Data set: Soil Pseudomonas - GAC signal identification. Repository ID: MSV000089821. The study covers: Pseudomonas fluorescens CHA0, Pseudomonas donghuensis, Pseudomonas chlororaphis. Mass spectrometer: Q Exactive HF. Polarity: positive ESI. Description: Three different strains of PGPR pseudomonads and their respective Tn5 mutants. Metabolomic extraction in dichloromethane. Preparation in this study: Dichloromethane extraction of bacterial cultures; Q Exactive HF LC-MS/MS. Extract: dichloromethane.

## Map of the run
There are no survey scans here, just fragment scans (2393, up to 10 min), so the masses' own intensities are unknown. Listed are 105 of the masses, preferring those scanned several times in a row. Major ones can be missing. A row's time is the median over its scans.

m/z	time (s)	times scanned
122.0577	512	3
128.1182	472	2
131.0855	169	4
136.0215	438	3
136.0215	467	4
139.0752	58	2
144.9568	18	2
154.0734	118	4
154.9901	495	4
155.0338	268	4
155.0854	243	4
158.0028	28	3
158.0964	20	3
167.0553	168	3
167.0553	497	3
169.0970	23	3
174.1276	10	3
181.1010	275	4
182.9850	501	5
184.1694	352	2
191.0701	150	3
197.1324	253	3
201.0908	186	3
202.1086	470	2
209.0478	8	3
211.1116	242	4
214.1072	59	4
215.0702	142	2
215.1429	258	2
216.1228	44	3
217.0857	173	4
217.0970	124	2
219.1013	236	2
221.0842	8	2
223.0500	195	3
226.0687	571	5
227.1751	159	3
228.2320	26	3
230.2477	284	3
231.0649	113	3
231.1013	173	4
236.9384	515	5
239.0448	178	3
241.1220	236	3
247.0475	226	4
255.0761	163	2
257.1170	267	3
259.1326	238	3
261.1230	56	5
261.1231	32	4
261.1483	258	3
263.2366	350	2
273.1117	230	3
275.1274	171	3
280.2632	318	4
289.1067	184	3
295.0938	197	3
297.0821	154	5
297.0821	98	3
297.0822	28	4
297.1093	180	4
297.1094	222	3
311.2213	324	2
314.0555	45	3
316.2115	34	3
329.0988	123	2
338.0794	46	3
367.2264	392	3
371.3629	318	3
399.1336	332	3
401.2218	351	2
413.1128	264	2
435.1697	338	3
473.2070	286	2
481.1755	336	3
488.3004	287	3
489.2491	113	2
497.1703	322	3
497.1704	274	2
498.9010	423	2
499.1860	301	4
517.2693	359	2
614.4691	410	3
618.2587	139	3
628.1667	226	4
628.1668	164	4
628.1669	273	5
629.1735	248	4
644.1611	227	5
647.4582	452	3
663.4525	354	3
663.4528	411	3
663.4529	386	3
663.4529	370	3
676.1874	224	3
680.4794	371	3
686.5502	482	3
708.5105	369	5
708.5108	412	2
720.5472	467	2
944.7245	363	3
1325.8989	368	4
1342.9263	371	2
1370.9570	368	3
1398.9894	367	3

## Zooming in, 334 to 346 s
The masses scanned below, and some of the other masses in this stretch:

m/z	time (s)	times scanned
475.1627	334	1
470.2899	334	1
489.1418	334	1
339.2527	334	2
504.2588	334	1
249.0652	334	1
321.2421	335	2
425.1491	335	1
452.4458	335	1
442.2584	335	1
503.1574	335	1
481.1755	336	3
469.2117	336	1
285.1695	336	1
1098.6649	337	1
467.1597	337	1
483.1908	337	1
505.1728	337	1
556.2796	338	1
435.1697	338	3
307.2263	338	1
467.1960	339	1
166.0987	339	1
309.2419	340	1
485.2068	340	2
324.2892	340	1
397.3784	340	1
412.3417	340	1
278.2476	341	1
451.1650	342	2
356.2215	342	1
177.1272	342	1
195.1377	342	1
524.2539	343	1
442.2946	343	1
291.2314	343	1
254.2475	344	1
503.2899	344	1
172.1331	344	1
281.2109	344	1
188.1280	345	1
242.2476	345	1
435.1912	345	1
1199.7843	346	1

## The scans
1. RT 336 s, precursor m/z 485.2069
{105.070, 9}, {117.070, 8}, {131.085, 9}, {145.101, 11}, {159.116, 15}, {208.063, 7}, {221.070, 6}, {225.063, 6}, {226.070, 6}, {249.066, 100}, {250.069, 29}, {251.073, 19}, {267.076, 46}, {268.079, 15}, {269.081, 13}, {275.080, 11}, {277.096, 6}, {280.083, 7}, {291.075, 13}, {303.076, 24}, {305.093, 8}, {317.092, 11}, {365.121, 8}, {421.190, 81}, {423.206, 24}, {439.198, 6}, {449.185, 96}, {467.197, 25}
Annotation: Ion C29H29N2O5+, likely [M+H]+ of C29H28N2O5; structure open. Confidence 0.94. Likely class: Diazanaphthalenes.
Annotated peaks:
105.070 = C8H9+
117.070 = C9H9+
131.085 = C10H11+
145.101 = C11H13+
159.116 = C12H15+
249.066 = C15H9N2O2+
267.076 = C15H11N2O3+
303.076 = C18H11N2O3+ (loss of C11H18O2)
305.093 = C18H13N2O3+ (loss of C11H16O2)
317.092 = C19H13N2O3+ (loss of C10H16O2)
423.206 = C28H27N2O2+ (loss of CH2O3)
449.185 = C29H25N2O3+ (loss of 2 H2O)
467.197 = C29H27N2O4+ (loss of H2O)

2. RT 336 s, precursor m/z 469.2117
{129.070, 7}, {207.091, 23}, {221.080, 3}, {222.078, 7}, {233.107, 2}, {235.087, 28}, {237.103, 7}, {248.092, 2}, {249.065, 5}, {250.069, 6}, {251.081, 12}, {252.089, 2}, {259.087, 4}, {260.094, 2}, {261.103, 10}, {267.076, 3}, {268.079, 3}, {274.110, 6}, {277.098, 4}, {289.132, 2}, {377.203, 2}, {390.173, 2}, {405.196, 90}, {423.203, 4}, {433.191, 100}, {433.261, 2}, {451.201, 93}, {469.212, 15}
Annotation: Ion formula C29H29N2O4+; adduct and structure open. Confidence 0.95.
Annotated peaks:
129.070 = C10H9+
207.091 = C14H11N2+
235.087 = C15H11N2O+
237.103 = C15H13N2O+
249.065 = C15H9N2O2+
251.081 = C15H11N2O2+
259.087 = C17H11N2O+
261.103 = C17H13N2O+
277.098 = C17H13N2O2+ (loss of C12H16O2)
405.196 = C28H25N2O+ (loss of CH2O2 + H2O)
433.191 = C29H25N2O2+ (loss of 2 H2O)
451.201 = C29H27N2O3+ (loss of H2O)
469.212 = C29H29N2O4+ (precursor)

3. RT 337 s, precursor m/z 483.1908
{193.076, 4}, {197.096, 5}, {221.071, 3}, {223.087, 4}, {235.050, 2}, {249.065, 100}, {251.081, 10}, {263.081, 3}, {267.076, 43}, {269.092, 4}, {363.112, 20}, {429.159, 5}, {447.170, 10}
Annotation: Ion formula probably C29H27N2O5+. Another ion of the same compound would help confirm this. Confidence 0.64.
Annotated peaks:
197.096 = C14H13O+
249.065 = C15H9N2O2+
251.081 = C15H11N2O2+
267.076 = C15H11N2O3+
429.159 = C29H21N2O2+ (loss of 3 H2O)
447.170 = C29H23N2O3+ (loss of 2 H2O)

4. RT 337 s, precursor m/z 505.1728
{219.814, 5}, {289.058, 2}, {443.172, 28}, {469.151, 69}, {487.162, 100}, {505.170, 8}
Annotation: Level 4: C23H25FN4O8 | [M+H]+.
Annotated peaks:
443.172 = C22H24FN4O5+ (loss of CH2O3)
469.151 = C23H22FN4O6+ (loss of 2 H2O)
487.162 = C23H24FN4O7+ (loss of H2O)
505.170 = C23H26FN4O8+ (precursor)

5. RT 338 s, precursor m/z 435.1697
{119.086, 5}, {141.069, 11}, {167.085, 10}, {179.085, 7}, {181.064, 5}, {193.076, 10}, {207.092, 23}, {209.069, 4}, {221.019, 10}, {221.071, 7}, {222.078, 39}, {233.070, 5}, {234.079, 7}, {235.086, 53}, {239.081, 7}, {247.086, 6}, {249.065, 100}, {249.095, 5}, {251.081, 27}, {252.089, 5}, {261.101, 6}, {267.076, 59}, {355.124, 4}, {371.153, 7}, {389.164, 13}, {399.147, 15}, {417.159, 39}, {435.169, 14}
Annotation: Ion formula C28H23N2O3+; adduct and structure open. Confidence 0.95.
Annotated peaks:
119.086 = C9H11+
141.069 = C11H9+
167.085 = C13H11+
179.085 = C14H11+
181.064 = C13H9O+
193.076 = C13H9N2+
207.092 = C14H11N2+
221.071 = C14H9N2O+
222.078 = C14H10N2O+•
235.086 = C15H11N2O+
239.081 = C14H11N2O2+ (loss of C14H12O)
249.065 = C15H9N2O2+ (loss of C13H14O)
251.081 = C15H11N2O2+ (loss of C13H12O)
267.076 = C15H11N2O3+ (loss of C13H12)
355.124 = C26H15N2+
389.164 = C27H21N2O+ (loss of CH2O2)
417.159 = C28H21N2O2+ (loss of H2O)
435.169 = C28H23N2O3+ (precursor)

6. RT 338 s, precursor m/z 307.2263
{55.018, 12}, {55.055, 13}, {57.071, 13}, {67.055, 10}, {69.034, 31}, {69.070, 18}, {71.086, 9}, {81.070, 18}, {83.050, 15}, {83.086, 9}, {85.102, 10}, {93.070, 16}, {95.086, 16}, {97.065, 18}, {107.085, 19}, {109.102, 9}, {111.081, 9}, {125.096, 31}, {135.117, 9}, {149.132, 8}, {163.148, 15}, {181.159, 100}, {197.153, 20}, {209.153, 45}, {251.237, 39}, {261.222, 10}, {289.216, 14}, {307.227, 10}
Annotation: Ion formula C19H31O3+; adduct and structure open. Confidence 0.98.
Annotated peaks:
55.018 = C3H3O+
55.055 = C4H7+
57.071 = C4H9+
67.055 = C5H7+
69.034 = C4H5O+
69.070 = C5H9+
71.086 = C5H11+
81.070 = C6H9+
83.050 = C5H7O+
83.086 = C6H11+
85.102 = C6H13+
93.070 = C7H9+
95.086 = C7H11+
97.065 = C6H9O+
107.085 = C8H11+
109.102 = C8H13+ (loss of C11H18O3)
111.081 = C7H11O+ (loss of C12H20O2)
125.096 = C8H13O+ (loss of C11H18O2)
135.117 = C10H15+ (loss of C9H16O3)
149.132 = C11H17+ (loss of C8H14O3)
163.148 = C12H19+ (loss of C7H12O3)
181.159 = C12H21O+ (loss of C7H10O2)
197.153 = C12H21O2+ (loss of C7H10O)
209.153 = C13H21O2+ (loss of C6H10O)
251.237 = C17H31O+ (loss of C2O2)
261.222 = C18H29O+ (loss of CH2O2)
289.216 = C19H29O2+ (loss of H2O)
307.227 = C19H31O3+ (precursor)

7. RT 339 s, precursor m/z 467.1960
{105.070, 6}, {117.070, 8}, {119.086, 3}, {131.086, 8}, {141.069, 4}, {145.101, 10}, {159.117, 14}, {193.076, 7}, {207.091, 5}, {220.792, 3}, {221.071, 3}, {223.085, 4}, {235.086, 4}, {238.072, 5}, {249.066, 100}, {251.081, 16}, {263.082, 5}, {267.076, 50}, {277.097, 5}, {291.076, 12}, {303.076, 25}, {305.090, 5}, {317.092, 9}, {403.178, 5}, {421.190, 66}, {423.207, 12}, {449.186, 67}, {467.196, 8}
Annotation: Appears at about the same time as scan 1, and together they fit one molecule, C29H28N2O5, as [M+H]+ there and [M+H-H2O]+ here. The ion is then C29H27N2O4+.
Annotated peaks:
105.070 = C8H9+
117.070 = C9H9+
131.086 = C10H11+
145.101 = C11H13+
159.117 = C12H15+
193.076 = C13H9N2+
249.066 = C15H9N2O2+
251.081 = C15H11N2O2+
263.082 = C16H11N2O2+
267.076 = C15H11N2O3+
277.097 = C17H13N2O2+ (loss of C12H14O2)
291.076 = C17H11N2O3+ (loss of C12H16O)
317.092 = C19H13N2O3+ (loss of C10H14O)
421.190 = C28H25N2O2+ (loss of CH2O2)
423.207 = C28H27N2O2+ (loss of CO2)
449.186 = C29H25N2O3+ (loss of H2O)
467.196 = C29H27N2O4+ (precursor)

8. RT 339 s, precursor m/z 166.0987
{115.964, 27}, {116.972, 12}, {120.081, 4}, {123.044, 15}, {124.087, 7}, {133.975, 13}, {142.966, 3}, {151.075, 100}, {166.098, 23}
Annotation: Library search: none. No confident formula. Low-mass fragments fit 124.087 C6H10N3+, 123.044 C7H7O2+.

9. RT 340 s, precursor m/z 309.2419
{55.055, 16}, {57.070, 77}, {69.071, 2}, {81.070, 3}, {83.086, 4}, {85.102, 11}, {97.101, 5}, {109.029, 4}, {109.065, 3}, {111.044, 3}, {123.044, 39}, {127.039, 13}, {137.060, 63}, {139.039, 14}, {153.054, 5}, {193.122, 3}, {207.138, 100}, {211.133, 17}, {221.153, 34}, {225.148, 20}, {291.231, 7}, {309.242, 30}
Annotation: Ion C19H33O3+, likely [M+H]+ of C19H32O3; structure open. Confidence 0.94.
Annotated peaks:
55.055 = C4H7+
57.070 = C4H9+
85.102 = C6H13+
97.101 = C7H13+
123.044 = C7H7O2+ (loss of C12H26O)
127.039 = C6H7O3+ (loss of C13H26)
137.060 = C8H9O2+ (loss of C11H24O)
139.039 = C7H7O3+ (loss of C12H26)
153.054 = C8H9O3+ (loss of C11H24)
207.138 = C13H19O2+ (loss of C6H14O)
211.133 = C12H19O3+ (loss of C7H14)
221.153 = C14H21O2+ (loss of C5H12O)
225.148 = C13H21O3+ (loss of C6H12)
291.231 = C19H31O2+ (loss of H2O)
309.242 = C19H33O3+ (precursor)

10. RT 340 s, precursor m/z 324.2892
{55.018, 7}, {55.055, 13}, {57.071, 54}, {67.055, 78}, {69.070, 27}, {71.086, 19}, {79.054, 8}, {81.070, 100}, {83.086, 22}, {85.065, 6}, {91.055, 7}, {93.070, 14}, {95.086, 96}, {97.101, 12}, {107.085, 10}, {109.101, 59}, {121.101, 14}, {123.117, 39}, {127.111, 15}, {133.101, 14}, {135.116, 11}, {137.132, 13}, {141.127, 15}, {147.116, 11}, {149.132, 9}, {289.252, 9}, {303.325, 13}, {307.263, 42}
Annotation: Ion C20H38NO2+, likely [M+NH4]+ of C20H34O2; structure open. Confidence 0.85.
Annotated peaks:
55.018 = C3H3O+
55.055 = C4H7+
57.071 = C4H9+
67.055 = C5H7+
69.070 = C5H9+
71.086 = C5H11+
79.054 = C6H7+
81.070 = C6H9+
83.086 = C6H11+
85.065 = C5H9O+
91.055 = C7H7+
93.070 = C7H9+
95.086 = C7H11+
97.101 = C7H13+
107.085 = C8H11+
109.101 = C8H13+
121.101 = C9H13+
123.117 = C9H15+
127.111 = C8H15O+ (loss of C12H23NO)
133.101 = C10H13+
135.116 = C10H15+ (loss of C10H23NO2)
137.132 = C10H17+ (loss of C10H21NO2)
141.127 = C9H17O+ (loss of C11H21NO)
147.116 = C11H15+
149.132 = C11H17+ (loss of C9H21NO2)
289.252 = C20H33O+ (loss of H2O + NH3)
307.263 = C20H35O2+ (loss of NH3)

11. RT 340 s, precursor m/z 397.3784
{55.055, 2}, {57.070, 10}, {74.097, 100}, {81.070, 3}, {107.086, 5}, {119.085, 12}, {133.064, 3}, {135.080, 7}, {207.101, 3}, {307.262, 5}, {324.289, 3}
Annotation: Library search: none. Ranked ion formulas (unconfirmed): C24H49N2O2+ 0.79. If right, neutral C24H48N2O2, [M+H]+. Assuming C24H49N2O2+: fragments: 135.080 C9H11O+, 119.085 C9H11+, 107.086 C8H11+, 74.097 C4H12N+, 57.070 C4H9+.

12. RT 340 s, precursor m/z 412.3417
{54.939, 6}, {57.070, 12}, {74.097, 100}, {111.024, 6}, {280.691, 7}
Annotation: Ion formula C24H46NO4+; adduct and structure open. Confidence 0.93.
Annotated peaks:
57.070 = C4H9+
74.097 = C4H12N+

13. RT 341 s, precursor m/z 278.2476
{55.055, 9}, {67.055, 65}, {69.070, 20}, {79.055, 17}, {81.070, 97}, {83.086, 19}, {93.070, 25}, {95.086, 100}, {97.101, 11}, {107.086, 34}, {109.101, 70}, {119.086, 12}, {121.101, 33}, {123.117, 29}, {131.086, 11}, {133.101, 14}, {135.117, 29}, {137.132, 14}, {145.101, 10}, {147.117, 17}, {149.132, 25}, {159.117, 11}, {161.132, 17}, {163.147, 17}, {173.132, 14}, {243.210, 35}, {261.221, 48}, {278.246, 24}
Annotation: Ion formula C18H32NO+; adduct and structure open. Confidence 0.98. Likely class: Fatty Acyls.
Annotated peaks:
55.055 = C4H7+
67.055 = C5H7+
69.070 = C5H9+
79.055 = C6H7+ (loss of C12H25NO)
81.070 = C6H9+ (loss of C12H23NO)
83.086 = C6H11+ (loss of C12H21NO)
93.070 = C7H9+ (loss of C11H23NO)
95.086 = C7H11+ (loss of C11H21NO)
97.101 = C7H13+ (loss of C11H19NO)
107.086 = C8H11+ (loss of C10H21NO)
109.101 = C8H13+ (loss of C10H19NO)
119.086 = C9H11+ (loss of C9H21NO)
121.101 = C9H13+ (loss of C9H19NO)
123.117 = C9H15+ (loss of C9H17NO)
131.086 = C10H11+
133.101 = C10H13+ (loss of C8H19NO)
135.117 = C10H15+ (loss of C8H17NO)
137.132 = C10H17+ (loss of C8H15NO)
145.101 = C11H13+
147.117 = C11H15+ (loss of C7H17NO)
149.132 = C11H17+ (loss of C7H15NO)
161.132 = C12H17+ (loss of C6H15NO)
163.147 = C12H19+ (loss of C6H13NO)
243.210 = C18H27+ (loss of H2O + NH3)
261.221 = C18H29O+ (loss of NH3)
278.246 = C18H32NO+ (precursor)

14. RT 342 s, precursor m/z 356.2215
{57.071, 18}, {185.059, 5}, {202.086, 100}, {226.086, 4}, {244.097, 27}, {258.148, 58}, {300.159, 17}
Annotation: Ion formula probably C22H30NO3+. Confidence 0.84.
Annotated peaks:
57.071 = C4H9+
185.059 = C12H9O2+ (loss of C10H21NO)
202.086 = C12H12NO2+ (loss of C10H18O)
244.097 = C14H14NO3+ (loss of C8H16)
258.148 = C16H20NO2+ (loss of C6H10O)

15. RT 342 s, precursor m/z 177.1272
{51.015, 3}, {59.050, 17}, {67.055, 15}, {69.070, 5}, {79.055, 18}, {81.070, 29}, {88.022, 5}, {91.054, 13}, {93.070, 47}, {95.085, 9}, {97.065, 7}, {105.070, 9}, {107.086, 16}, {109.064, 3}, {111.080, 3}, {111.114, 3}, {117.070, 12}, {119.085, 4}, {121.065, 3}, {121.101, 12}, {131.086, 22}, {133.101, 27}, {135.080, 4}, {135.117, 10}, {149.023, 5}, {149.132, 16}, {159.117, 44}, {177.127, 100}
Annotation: Ion formula C12H17O+; adduct and structure open. Confidence 1.00.
Annotated peaks:
59.050 = C3H7O+ (loss of C9H10)
67.055 = C5H7+ (loss of C7H10O)
69.070 = C5H9+ (loss of C7H8O)
79.055 = C6H7+ (loss of C6H10O)
81.070 = C6H9+ (loss of C6H8O)
91.054 = C7H7+ (loss of C5H10O)
93.070 = C7H9+ (loss of C5H8O)
95.085 = C7H11+ (loss of C5H6O)
97.065 = C6H9O+ (loss of C6H8)
105.070 = C8H9+ (loss of C4H8O)
107.086 = C8H11+ (loss of C4H6O)
109.064 = C7H9O+ (loss of C5H8)
111.080 = C7H11O+ (loss of C5H6)
117.070 = C9H9+ (loss of C3H8O)
119.085 = C9H11+ (loss of C3H6O)
121.065 = C8H9O+ (loss of C4H8)
121.101 = C9H13+ (loss of C3H4O)
131.086 = C10H11+ (loss of C2H6O)
133.101 = C10H13+ (loss of C2H4O)
135.080 = C9H11O+ (loss of C3H6)
135.117 = C10H15+ (loss of C2H2O)
149.132 = C11H17+ (loss of CO)
159.117 = C12H15+ (loss of H2O)
177.127 = C12H17O+ (precursor)

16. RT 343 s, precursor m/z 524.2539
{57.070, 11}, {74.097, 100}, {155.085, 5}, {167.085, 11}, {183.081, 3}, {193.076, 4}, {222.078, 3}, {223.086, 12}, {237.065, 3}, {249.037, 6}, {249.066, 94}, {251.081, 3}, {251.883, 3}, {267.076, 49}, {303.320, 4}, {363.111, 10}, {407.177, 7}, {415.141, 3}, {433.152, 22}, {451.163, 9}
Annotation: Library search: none. No confident formula. Low-mass fragments fit 155.085 C12H11+, 74.097 C4H12N+.

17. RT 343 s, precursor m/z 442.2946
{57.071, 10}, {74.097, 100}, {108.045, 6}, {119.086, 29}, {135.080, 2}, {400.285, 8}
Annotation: Ion C27H40NO4+; neutral C27H39NO4, RDBE 9; structure open.
Annotated peaks:
57.071 = C4H9+
74.097 = C4H12N+
108.045 = C6H6NO+
119.086 = C9H11+
400.285 = C25H38NO3+ (loss of C2H2O)

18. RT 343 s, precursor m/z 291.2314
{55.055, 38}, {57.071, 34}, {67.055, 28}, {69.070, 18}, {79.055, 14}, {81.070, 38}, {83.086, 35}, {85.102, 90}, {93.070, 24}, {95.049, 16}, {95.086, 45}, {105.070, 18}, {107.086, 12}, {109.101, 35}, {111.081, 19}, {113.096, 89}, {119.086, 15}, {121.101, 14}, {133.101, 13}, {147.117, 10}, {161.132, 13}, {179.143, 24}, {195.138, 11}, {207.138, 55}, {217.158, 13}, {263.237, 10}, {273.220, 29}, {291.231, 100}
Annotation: Ion formula C19H31O2+; adduct and structure open. Confidence 1.00.
Annotated peaks:
55.055 = C4H7+
57.071 = C4H9+
67.055 = C5H7+
69.070 = C5H9+
79.055 = C6H7+
81.070 = C6H9+
83.086 = C6H11+
85.102 = C6H13+
93.070 = C7H9+ (loss of C12H22O2)
95.049 = C6H7O+ (loss of C13H24O)
95.086 = C7H11+ (loss of C12H20O2)
105.070 = C8H9+ (loss of C11H22O2)
107.086 = C8H11+ (loss of C11H20O2)
109.101 = C8H13+ (loss of C11H18O2)
111.081 = C7H11O+ (loss of C12H20O)
113.096 = C7H13O+ (loss of C12H18O)
119.086 = C9H11+ (loss of C10H20O2)
121.101 = C9H13+ (loss of C10H18O2)
133.101 = C10H13+ (loss of C9H18O2)
147.117 = C11H15+ (loss of C8H16O2)
161.132 = C12H17+ (loss of C7H14O2)
179.143 = C12H19O+ (loss of C7H12O)
195.138 = C12H19O2+ (loss of C7H12)
207.138 = C13H19O2+ (loss of C6H12)
217.158 = C15H21O+ (loss of C4H10O)
263.237 = C18H31O+ (loss of CO)
291.231 = C19H31O2+ (precursor)

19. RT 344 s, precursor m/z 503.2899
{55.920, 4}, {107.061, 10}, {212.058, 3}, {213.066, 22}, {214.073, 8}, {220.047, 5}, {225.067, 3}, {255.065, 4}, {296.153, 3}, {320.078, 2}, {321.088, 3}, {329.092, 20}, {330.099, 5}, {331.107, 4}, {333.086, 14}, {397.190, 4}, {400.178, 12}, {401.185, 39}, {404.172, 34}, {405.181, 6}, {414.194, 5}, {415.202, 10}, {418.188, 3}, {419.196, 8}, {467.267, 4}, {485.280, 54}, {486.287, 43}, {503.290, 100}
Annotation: Ion formula probably C31H39N2O4+. Confidence 0.63.
Annotated peaks:
107.061 = C6H7N2+
213.066 = C12H9N2O2+
214.073 = C12H10N2O2+•
225.067 = C13H9N2O2+
255.065 = C15H11O4+
321.088 = C18H13N2O4+ (loss of C13H26)
331.107 = C20H15N2O3+ (loss of C11H24O)
400.178 = C25H24N2O3+•
401.185 = C25H25N2O3+ (loss of C6H14O)
405.181 = C24H25N2O4+ (loss of C7H14)
415.202 = C26H27N2O3+ (loss of C5H12O)
485.280 = C31H37N2O3+ (loss of H2O)
486.287 = C31H38N2O3+•
503.290 = C31H39N2O4+ (precursor)

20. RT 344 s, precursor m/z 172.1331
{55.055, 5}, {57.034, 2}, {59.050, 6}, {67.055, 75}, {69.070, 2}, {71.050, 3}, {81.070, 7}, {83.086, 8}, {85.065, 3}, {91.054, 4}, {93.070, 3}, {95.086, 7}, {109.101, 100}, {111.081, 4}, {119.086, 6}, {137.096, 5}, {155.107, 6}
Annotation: Ion formula C9H18NO2+; adduct and structure open. Confidence 1.00.
Annotated peaks:
55.055 = C4H7+ (loss of C5H11NO2)
59.050 = C3H7O+ (loss of C6H11NO)
67.055 = C5H7+ (loss of C4H11NO2)
81.070 = C6H9+ (loss of C3H9NO2)
83.086 = C6H11+ (loss of C3H7NO2)
95.086 = C7H11+ (loss of C2H7NO2)
109.101 = C8H13+ (loss of CH5NO2)
119.086 = C9H11+ (loss of 2 H2O + NH3)
137.096 = C9H13O+ (loss of H2O + NH3)
155.107 = C9H15O2+ (loss of NH3)

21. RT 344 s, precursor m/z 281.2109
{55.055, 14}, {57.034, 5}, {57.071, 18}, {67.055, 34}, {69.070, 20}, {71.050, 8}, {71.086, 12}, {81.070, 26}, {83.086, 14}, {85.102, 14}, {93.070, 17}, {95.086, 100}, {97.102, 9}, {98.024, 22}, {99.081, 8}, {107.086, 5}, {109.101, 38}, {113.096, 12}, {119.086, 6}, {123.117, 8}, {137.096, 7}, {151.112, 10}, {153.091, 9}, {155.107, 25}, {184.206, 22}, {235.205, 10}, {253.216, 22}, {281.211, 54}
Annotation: Ion formula C17H29O3+; adduct and structure open. Confidence 0.96.
Annotated peaks:
55.055 = C4H7+
57.034 = C3H5O+
57.071 = C4H9+
67.055 = C5H7+
69.070 = C5H9+
71.050 = C4H7O+
71.086 = C5H11+
81.070 = C6H9+
83.086 = C6H11+ (loss of C11H18O3)
85.102 = C6H13+ (loss of C11H16O3)
93.070 = C7H9+ (loss of C10H20O3)
95.086 = C7H11+ (loss of C10H18O3)
97.102 = C7H13+ (loss of C10H16O3)
99.081 = C6H11O+ (loss of C11H18O2)
107.086 = C8H11+ (loss of C9H18O3)
109.101 = C8H13+ (loss of C9H16O3)
113.096 = C7H13O+ (loss of C10H16O2)
119.086 = C9H11+ (loss of C8H18O3)
123.117 = C9H15+ (loss of C8H14O3)
137.096 = C9H13O+ (loss of C8H16O2)
151.112 = C10H15O+ (loss of C7H14O2)
153.091 = C9H13O2+ (loss of C8H16O)
155.107 = C9H15O2+ (loss of C8H14O)
235.205 = C16H27O+ (loss of CH2O2)
253.216 = C16H29O2+ (loss of CO)
281.211 = C17H29O3+ (precursor)

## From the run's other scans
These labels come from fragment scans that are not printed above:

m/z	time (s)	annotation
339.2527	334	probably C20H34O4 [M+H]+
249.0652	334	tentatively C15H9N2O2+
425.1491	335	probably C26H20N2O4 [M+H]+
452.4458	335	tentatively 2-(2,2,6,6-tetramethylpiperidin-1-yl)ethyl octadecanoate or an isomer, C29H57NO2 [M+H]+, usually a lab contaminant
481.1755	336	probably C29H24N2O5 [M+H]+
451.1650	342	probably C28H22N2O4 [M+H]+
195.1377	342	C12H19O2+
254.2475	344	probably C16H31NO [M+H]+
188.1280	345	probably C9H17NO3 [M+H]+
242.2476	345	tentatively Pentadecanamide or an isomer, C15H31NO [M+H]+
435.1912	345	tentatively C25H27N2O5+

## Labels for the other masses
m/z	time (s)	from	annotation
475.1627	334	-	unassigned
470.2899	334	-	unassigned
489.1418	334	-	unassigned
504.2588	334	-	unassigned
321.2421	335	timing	probably [M+H-H2O]+ of the molecule that gives 339.2527 (C20H34O4)
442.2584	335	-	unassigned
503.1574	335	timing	probably [M+Na]+ of the molecule that gives 481.1755 (C29H24N2O5)
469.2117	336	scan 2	C29H29N2O4+
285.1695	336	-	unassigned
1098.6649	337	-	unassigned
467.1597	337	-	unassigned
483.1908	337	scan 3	tentatively C29H27N2O5+
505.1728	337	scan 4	probably C23H25FN4O8 [M+H]+
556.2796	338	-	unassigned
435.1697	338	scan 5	C28H23N2O3+
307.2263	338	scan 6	C19H31O3+
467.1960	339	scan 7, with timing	probably [M+H-H2O]+ of the molecule that gives 485.2068 (C29H28N2O5)
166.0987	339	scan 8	unassigned
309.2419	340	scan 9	probably C19H32O3 [M+H]+
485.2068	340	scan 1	probably C29H28N2O5 [M+H]+
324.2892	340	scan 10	probably C20H34O2 [M+NH4]+
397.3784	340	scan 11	unassigned
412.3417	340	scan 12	C24H46NO4+
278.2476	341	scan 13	C18H32NO+
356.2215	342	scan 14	tentatively C22H30NO3+
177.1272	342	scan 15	C12H17O+
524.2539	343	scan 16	unassigned
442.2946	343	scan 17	C27H40NO4+
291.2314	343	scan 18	C19H31O2+
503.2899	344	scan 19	tentatively C31H39N2O4+
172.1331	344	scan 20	C9H18NO2+
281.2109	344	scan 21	C17H29O3+
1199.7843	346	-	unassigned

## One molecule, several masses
- At 334 s, 2 masses probably come from one molecule, C20H34O4: 339.2527 [M+H]+ and 321.2421 [M+H-H2O]+.
- At 336 s, 2 masses probably come from one molecule, C29H24N2O5: 481.1755 [M+H]+ and 503.1574 [M+Na]+.
- At 340 s, 2 masses probably come from one molecule, C29H28N2O5: 485.2068 [M+H]+ and 467.1960 [M+H-H2O]+.